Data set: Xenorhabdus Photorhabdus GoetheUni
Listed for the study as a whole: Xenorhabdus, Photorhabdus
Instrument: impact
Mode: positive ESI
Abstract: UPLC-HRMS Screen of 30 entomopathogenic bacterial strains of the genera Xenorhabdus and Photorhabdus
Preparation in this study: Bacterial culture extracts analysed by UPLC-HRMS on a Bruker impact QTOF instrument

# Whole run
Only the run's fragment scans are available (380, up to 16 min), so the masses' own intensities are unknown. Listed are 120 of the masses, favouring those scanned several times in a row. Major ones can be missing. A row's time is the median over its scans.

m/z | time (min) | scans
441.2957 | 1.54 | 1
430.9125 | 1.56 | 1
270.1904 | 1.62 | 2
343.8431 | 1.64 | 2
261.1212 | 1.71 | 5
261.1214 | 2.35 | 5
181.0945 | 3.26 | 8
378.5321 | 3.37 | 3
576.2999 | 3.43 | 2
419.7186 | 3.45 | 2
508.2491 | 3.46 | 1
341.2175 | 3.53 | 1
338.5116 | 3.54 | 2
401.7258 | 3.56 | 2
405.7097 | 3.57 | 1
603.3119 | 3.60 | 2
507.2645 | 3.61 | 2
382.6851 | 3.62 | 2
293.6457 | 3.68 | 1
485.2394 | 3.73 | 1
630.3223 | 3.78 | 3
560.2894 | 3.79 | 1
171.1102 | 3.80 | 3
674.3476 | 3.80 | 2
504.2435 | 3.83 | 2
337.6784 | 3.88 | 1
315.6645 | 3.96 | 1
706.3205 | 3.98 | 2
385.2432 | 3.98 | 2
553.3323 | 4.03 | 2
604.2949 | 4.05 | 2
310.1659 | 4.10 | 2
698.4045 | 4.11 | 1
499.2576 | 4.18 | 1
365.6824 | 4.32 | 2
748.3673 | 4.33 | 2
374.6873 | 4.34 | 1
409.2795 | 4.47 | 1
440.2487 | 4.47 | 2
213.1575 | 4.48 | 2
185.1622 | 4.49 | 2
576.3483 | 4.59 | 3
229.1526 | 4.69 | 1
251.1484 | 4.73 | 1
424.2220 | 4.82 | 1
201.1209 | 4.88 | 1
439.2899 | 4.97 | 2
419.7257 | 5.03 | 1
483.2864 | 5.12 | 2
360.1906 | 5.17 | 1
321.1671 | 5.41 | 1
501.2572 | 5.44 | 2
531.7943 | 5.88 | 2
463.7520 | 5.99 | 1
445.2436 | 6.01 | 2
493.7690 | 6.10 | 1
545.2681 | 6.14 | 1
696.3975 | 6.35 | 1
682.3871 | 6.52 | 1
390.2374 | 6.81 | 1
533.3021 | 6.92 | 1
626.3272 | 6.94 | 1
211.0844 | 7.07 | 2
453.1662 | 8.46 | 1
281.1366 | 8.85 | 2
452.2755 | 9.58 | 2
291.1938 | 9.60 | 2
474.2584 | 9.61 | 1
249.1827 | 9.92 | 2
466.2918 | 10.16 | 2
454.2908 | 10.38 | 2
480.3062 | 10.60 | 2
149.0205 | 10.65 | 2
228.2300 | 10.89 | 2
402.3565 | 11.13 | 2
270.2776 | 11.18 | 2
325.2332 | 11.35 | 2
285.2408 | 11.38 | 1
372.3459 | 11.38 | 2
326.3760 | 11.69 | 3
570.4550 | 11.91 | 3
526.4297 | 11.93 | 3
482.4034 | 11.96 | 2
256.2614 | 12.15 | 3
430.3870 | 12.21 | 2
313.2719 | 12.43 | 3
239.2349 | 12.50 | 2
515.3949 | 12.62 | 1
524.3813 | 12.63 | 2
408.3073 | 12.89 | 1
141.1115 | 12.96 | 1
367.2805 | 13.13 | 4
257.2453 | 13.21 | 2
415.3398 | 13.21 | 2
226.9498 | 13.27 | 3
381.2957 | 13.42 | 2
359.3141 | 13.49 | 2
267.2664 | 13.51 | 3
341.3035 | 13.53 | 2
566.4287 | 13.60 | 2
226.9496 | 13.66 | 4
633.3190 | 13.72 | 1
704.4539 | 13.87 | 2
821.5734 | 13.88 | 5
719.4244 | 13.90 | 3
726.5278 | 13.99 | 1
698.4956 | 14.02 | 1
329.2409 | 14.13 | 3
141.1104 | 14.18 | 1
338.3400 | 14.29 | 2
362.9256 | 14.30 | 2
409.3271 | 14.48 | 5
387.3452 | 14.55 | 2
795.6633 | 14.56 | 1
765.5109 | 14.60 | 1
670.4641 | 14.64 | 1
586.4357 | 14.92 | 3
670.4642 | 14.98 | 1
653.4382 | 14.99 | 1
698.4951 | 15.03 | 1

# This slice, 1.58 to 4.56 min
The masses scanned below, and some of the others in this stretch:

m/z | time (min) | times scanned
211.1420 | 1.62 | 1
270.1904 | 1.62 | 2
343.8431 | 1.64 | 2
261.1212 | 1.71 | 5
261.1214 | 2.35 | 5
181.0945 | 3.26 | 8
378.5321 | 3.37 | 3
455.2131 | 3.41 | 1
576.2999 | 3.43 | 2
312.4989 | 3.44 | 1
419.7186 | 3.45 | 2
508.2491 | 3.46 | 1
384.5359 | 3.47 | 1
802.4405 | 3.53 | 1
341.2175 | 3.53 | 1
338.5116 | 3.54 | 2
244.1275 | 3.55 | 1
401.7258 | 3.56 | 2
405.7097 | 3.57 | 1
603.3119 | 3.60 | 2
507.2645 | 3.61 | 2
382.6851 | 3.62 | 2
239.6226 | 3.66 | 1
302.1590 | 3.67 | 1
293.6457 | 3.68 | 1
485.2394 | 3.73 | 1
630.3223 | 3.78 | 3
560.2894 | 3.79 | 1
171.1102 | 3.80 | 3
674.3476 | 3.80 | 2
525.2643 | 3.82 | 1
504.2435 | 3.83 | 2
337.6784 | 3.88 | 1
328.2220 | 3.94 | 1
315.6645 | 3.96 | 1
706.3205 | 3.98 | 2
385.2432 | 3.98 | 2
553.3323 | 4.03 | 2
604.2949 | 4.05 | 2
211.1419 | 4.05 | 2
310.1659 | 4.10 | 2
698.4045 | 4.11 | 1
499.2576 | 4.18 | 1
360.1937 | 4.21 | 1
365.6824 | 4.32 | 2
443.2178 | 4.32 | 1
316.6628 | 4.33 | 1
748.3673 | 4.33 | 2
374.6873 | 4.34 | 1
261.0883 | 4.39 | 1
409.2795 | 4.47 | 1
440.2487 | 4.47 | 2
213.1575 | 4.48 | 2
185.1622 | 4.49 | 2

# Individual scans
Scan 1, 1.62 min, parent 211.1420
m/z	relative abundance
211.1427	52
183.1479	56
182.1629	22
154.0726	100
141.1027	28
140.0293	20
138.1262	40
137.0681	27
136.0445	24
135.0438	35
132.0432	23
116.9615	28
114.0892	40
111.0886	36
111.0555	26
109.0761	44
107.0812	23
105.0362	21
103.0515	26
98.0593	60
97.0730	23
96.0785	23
Ion formula probably C11H19N2O2+. A better scan would help confirm this.

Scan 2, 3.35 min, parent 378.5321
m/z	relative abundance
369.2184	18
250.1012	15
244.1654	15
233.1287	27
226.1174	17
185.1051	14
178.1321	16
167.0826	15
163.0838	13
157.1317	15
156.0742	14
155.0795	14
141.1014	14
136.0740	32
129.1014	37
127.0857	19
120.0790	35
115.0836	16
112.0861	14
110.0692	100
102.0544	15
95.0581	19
Fragments with one fitting formula: 102.0544 C4H8NO2+.

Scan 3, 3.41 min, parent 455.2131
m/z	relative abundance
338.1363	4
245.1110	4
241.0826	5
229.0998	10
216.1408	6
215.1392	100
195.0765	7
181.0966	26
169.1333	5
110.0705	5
Likely formula C20H30N4O8 ([M+H]+, ion C20H31N4O8+). (p = 0.88).
Assigned peaks: 245.1110 C10H17N2O5+; 241.0826 C15H13O3+; 181.0966 C9H13N2O2+; 169.1333 C9H17N2O+; 110.0705 C5H8N3+
Ranked candidates for C20H30N4O8 [M+H]+: CC(C)C(NC(=O)C1CCCN1C(=O)C(CCC(=O)O)NC(=O)C1CCC(=O)N1)C(=O)O (in silico) 0.16; none of these 0.84

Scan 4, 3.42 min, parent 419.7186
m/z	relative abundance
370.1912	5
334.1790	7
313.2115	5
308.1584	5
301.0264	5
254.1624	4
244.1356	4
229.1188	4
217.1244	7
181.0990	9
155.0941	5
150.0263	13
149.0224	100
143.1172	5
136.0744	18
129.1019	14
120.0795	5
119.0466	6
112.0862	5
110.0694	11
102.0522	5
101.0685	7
Fragments with one fitting formula: 102.0522 C4H8NO2+, 101.0685 C4H9N2O+.

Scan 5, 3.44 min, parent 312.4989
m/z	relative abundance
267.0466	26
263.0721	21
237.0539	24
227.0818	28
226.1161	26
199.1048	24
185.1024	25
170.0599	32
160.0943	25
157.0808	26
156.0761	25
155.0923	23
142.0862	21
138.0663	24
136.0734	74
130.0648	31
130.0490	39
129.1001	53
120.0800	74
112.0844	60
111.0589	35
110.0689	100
Unknown.

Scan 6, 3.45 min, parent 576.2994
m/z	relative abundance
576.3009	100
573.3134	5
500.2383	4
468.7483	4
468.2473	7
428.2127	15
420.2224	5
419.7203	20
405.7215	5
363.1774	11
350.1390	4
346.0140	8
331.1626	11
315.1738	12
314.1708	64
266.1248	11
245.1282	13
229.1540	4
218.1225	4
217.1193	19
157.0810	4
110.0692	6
Likely formula C28H41N5O8 ([M+H]+, ion C28H42N5O8+). A better scan would help confirm this. (p = 0.71).
Assigned peaks: 576.3009 C28H42N5O8+ precursor; 500.2383 C26H34N3O7+ loss of C2H8N2O; 468.2473 C26H34N3O5+; 363.1774 C20H27O6+; 331.1626 C18H23N2O4+; 217.1193 C14H17O2+; 110.0692 C5H8N3+

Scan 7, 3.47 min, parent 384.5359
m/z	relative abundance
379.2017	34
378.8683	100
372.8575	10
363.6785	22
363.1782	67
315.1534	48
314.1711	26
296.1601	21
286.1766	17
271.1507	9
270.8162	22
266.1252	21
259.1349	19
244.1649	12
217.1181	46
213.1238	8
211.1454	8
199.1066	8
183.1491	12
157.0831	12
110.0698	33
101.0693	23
Fragments with one fitting formula: 101.0693 C4H9N2O+.

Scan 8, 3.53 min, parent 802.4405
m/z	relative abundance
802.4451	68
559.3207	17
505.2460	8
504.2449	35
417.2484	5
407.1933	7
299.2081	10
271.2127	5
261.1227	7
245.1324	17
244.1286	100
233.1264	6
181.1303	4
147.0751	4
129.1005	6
[M+H]+ of C38H59N9O10; a weak lead is CC(NC(=O)C(N)CCCCN)C(=O)NC(C(=O)N1CCCC1C(=O)NC(Cc1ccc(O)cc1)C(=O)N1CCCC1C(=O)NC(CCC(N)=O)C(=O)O)C(C)C or something close to it. (p = 0.51). Class: Carboxylic acids and derivatives.
Assigned peaks: 802.4451 C38H60N9O10+ precursor; 233.1264 C13H17N2O2+; 147.0751 C5H11N2O3+; 129.1005 C6H13N2O+

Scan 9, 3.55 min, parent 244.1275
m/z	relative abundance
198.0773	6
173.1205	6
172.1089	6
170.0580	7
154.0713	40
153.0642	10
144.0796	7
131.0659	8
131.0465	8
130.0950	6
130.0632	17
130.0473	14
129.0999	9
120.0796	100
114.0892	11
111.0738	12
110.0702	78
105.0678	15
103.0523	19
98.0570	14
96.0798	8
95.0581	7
Tentative formulas, best first: C10H18N3O4+, score 0.80. Top candidate: [M+H]+ of C10H17N3O4. Assuming C10H18N3O4+: assigned product ions: 153.0642 C7H9N2O2+, 130.0950 C5H12N3O+, 130.0632 C9H8N+, 130.0473 C5H8NO3+, 129.0999 C6H13N2O+, 120.0796 C8H10N+, 114.0892 C6H12NO+, 110.0702 C5H8N3+, 105.0678 C8H9+, 103.0523 C8H7+, 96.0798 C6H10N+, 95.0581 C5H7N2+. Mass differences fit C3H9NO2 to 153.0642.

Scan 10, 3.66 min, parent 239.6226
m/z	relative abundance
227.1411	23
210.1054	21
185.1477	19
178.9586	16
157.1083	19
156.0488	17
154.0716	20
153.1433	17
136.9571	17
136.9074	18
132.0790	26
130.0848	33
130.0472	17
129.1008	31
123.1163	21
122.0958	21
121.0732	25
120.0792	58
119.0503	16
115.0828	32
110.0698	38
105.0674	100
No confident match or formula.

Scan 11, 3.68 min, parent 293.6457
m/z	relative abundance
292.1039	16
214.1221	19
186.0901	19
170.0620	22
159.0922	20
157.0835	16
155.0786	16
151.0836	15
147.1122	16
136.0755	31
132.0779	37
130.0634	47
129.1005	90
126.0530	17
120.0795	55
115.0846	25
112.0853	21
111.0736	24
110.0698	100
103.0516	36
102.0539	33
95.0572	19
Unassigned.

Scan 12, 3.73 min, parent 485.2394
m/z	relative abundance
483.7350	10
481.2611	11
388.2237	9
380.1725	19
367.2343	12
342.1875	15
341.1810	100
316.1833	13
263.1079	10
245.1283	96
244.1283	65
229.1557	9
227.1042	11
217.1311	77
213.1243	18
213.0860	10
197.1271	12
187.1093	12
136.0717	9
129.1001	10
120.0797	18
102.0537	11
Fragments with one fitting formula: 102.0537 C4H8NO2+.

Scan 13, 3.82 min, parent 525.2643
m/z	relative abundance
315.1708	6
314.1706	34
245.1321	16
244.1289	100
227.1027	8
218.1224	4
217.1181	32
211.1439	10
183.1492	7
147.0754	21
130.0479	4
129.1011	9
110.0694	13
Ion formula probably C23H37N6O8+. (p = 0.53).
Assigned peaks: 183.1492 C10H19N2O+; 147.0754 C5H11N2O3+; 130.0479 C5H8NO3+; 129.1011 C6H13N2O+; 110.0694 C5H8N3+

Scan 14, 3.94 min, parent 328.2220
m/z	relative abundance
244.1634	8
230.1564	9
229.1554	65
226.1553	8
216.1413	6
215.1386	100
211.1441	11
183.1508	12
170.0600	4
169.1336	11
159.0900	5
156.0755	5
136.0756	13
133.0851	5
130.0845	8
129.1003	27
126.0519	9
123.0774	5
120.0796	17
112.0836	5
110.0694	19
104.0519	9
Likely formula C16H29N3O4 ([M+H]+, ion C16H30N3O4+). A better scan would help confirm this. (p = 0.85).
Assigned peaks: 244.1634 C11H22N3O3+ loss of C5H8O; 211.1441 C11H19N2O2+; 170.0600 C11H8NO+; 169.1336 C9H17N2O+; 159.0900 C10H11N2+; 156.0755 C6H10N3O2+; 136.0756 C8H10NO+; 130.0845 C6H12NO2+; 129.1003 C6H13N2O+; 126.0519 C6H8NO2+; 120.0796 C8H10N+; 110.0694 C5H8N3+
Ranked candidates for C16H29N3O4 [M+H]+: Leu-Pro-Val, CC(C)CC(N)C(=O)N1CCCC1C(=O)NC(C(=O)O)C(C)C 0.22; Ile-Pro-Val, CCC(C)C(N)C(=O)N1CCCC1C(=O)NC(C(=O)O)C(C)C 0.18; none of these 0.60

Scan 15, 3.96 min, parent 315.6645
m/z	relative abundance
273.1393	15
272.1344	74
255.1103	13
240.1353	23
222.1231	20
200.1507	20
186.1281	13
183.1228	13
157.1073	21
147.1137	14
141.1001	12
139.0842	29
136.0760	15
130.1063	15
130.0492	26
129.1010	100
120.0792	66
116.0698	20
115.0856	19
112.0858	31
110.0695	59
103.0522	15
Fragments with one fitting formula: 115.0856 C5H11N2O+.

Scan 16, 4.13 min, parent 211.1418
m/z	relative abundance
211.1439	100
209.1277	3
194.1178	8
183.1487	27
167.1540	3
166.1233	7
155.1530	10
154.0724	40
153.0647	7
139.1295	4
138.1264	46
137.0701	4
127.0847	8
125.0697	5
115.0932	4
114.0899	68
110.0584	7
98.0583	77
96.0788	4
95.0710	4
Tentative formulas, best first: C11H19N2O2+, score 0.83. Assuming C11H19N2O2+: assigned product ions: 194.1178 C11H16NO2+, 183.1487 C10H19N2O+, 167.1540 C10H19N2+, 155.1530 C9H19N2+, 153.0647 C7H9N2O2+, 138.1264 C9H16N+, 137.0701 C7H9N2O+, 127.0847 C6H11N2O+, 125.0697 C6H9N2O+, 114.0899 C6H12NO+, 110.0584 C6H8NO+, 98.0583 C5H8NO+, 96.0788 C6H10N+.

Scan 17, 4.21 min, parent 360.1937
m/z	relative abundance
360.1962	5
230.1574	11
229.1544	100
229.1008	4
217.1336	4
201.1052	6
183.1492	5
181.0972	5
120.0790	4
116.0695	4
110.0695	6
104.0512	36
Likely formula C16H29N3O4S ([M+H]+, ion C16H30N3O4S+). (p = 0.93).
Assigned peaks: 229.1544 C11H21N2O3+; 201.1052 C9H17N2OS+; 183.1492 C10H19N2O+; 120.0790 C8H10N+; 116.0695 C5H10NO2+; 110.0695 C5H8N3+; 104.0512 C4H10NS+
Ranked candidates for C16H29N3O4S [M+H]+: Met-Pro-Ile, CCC(C)C(NC(=O)C1CCCN1C(=O)C(N)CCSC)C(=O)O 0.26; Met-Pro-Leu, CSCCC(N)C(=O)N1CCCC1C(=O)NC(CC(C)C)C(=O)O 0.21; none of these 0.53

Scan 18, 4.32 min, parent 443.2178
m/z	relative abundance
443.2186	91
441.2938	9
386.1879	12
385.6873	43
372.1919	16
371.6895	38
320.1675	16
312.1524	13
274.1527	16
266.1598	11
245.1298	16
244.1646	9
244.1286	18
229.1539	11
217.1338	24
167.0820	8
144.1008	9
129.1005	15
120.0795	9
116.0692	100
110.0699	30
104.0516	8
Fragments with one fitting formula: 116.0692 C5H10NO2+.

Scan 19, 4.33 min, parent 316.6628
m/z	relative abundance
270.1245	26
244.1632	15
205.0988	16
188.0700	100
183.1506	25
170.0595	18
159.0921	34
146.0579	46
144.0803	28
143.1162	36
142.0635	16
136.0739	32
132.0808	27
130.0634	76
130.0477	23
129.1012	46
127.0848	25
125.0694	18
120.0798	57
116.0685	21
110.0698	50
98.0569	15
Fragments with one fitting formula: 116.0685 C5H10NO2+.

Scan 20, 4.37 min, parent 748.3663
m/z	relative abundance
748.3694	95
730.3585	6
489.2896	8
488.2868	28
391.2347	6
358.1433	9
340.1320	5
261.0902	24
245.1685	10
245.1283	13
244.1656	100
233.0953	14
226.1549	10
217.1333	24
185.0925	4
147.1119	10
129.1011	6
[M+H]+ of C35H53N7O9S; probably CSCCC(NC(=O)C(N)CCC(=O)O)C(=O)N1CCCC1C(=O)NC(Cc1ccccc1)C(=O)N1CCCC1C(=O)NC(CCCCN)C(=O)O or a near isomer. (p = 0.75). Class: Polypeptides.
Assigned peaks: 748.3694 C35H54N7O9S+ precursor; 730.3585 C35H52N7O8S+ loss of H2O; 147.1119 C6H15N2O2+; 129.1011 C6H13N2O+

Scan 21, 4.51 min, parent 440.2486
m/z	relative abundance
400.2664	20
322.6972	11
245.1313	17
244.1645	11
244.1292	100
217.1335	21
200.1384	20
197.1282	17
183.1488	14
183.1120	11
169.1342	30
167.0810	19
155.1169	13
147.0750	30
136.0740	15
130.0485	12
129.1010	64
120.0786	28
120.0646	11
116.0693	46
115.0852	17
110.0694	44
Likely formula C20H33N5O6 ([M+H]+, ion C20H34N5O6+). A better scan would help confirm this. (p = 0.93).
Assigned peaks: 217.1335 C13H17N2O+; 200.1384 C9H18N3O2+; 197.1282 C10H17N2O2+; 183.1488 C10H19N2O+; 183.1120 C9H15N2O2+; 167.0810 C8H11N2O2+; 155.1169 C8H15N2O+; 147.0750 C5H11N2O3+; 136.0740 C8H10NO+; 130.0485 C5H8NO3+; 129.1010 C6H13N2O+; 120.0786 C8H10N+; 120.0646 C4H10NO3+; 116.0693 C5H10NO2+; 115.0852 C5H11N2O+; 110.0694 C5H8N3+
Ranked candidates for C20H33N5O6 [M+H]+: CC(C)C(NC(=O)C1CCCN1)C(=O)N1CCCC1C(=O)NC(CCC(N)=O)C(=O)O (in silico) 0.21; none of these 0.79

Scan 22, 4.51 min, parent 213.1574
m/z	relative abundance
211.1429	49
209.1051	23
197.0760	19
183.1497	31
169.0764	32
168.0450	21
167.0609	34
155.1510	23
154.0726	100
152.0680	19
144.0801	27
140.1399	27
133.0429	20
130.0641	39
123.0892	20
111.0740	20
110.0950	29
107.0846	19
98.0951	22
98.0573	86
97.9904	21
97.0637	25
Ion formula probably C11H21N2O2+. A better scan would help confirm this.

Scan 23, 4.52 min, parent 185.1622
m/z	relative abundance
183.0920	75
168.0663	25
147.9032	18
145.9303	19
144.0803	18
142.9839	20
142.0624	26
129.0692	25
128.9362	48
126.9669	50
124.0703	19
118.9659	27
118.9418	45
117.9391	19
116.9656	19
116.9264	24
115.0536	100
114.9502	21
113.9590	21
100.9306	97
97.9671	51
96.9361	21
Ion formula probably C10H21N2O+. A better scan would help confirm this. Much of the strong signal is not assigned to this ion.

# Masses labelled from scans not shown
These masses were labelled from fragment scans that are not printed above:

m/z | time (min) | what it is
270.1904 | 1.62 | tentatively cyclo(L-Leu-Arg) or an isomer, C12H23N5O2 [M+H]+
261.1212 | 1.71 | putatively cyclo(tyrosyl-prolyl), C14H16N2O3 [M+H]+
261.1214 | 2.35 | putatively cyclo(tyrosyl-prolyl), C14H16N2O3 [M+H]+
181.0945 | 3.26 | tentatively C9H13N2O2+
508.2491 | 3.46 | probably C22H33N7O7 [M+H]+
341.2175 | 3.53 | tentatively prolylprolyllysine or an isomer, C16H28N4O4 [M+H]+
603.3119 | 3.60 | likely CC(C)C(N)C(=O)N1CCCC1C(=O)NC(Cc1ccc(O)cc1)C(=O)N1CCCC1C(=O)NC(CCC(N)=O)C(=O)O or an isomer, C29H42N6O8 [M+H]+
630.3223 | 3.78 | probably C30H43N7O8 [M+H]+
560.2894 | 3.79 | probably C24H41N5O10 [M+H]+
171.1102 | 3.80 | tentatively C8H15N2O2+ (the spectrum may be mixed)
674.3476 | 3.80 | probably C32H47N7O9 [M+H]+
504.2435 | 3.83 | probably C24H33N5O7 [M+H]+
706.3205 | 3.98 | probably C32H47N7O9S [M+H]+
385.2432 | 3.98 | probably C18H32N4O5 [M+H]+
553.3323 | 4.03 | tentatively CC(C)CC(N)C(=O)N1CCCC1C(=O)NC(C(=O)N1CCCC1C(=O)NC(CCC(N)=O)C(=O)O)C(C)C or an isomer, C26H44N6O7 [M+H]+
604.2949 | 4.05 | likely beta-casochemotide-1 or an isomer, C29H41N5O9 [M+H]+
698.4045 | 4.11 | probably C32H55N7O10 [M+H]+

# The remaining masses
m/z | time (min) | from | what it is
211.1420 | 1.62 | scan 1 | tentatively C11H19N2O2+
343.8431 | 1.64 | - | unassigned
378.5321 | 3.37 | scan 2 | unassigned
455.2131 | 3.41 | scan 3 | probably C20H30N4O8 [M+H]+
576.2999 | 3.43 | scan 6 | probably C28H41N5O8 [M+H]+
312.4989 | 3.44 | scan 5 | unassigned
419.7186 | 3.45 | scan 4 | unassigned
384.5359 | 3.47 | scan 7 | unassigned
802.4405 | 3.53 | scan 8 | tentatively CC(NC(=O)C(N)CCCCN)C(=O)NC(C(=O)N1CCCC1C(=O)NC(Cc1ccc(O)cc1)C(=O)N1CCCC1C(=O)NC(CCC(N)=O)C(=O)O)C(C)C or an isomer, C38H59N9O10 [M+H]+
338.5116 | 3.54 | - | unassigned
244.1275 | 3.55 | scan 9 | unassigned
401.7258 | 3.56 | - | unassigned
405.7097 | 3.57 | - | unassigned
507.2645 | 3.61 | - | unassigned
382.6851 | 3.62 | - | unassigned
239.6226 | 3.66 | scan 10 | unassigned
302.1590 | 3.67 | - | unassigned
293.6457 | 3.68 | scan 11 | unassigned
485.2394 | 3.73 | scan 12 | unassigned
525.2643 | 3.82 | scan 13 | tentatively C23H37N6O8+
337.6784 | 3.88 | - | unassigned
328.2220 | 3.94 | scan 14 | probably C16H29N3O4 [M+H]+
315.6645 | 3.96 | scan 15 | unassigned
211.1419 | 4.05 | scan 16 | unassigned
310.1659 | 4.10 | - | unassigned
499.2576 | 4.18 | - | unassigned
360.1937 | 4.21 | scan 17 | probably C16H29N3O4S [M+H]+
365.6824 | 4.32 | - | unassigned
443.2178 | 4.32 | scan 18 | unassigned
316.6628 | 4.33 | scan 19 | unassigned
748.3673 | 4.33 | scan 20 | likely CSCCC(NC(=O)C(N)CCC(=O)O)C(=O)N1CCCC1C(=O)NC(Cc1ccccc1)C(=O)N1CCCC1C(=O)NC(CCCCN)C(=O)O or an isomer, C35H53N7O9S [M+H]+
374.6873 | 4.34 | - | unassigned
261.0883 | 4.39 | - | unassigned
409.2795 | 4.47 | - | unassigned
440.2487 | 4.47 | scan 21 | probably C20H33N5O6 [M+H]+
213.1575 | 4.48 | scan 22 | tentatively C11H21N2O2+
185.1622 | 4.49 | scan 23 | tentatively C10H21N2O+ (the spectrum may be mixed)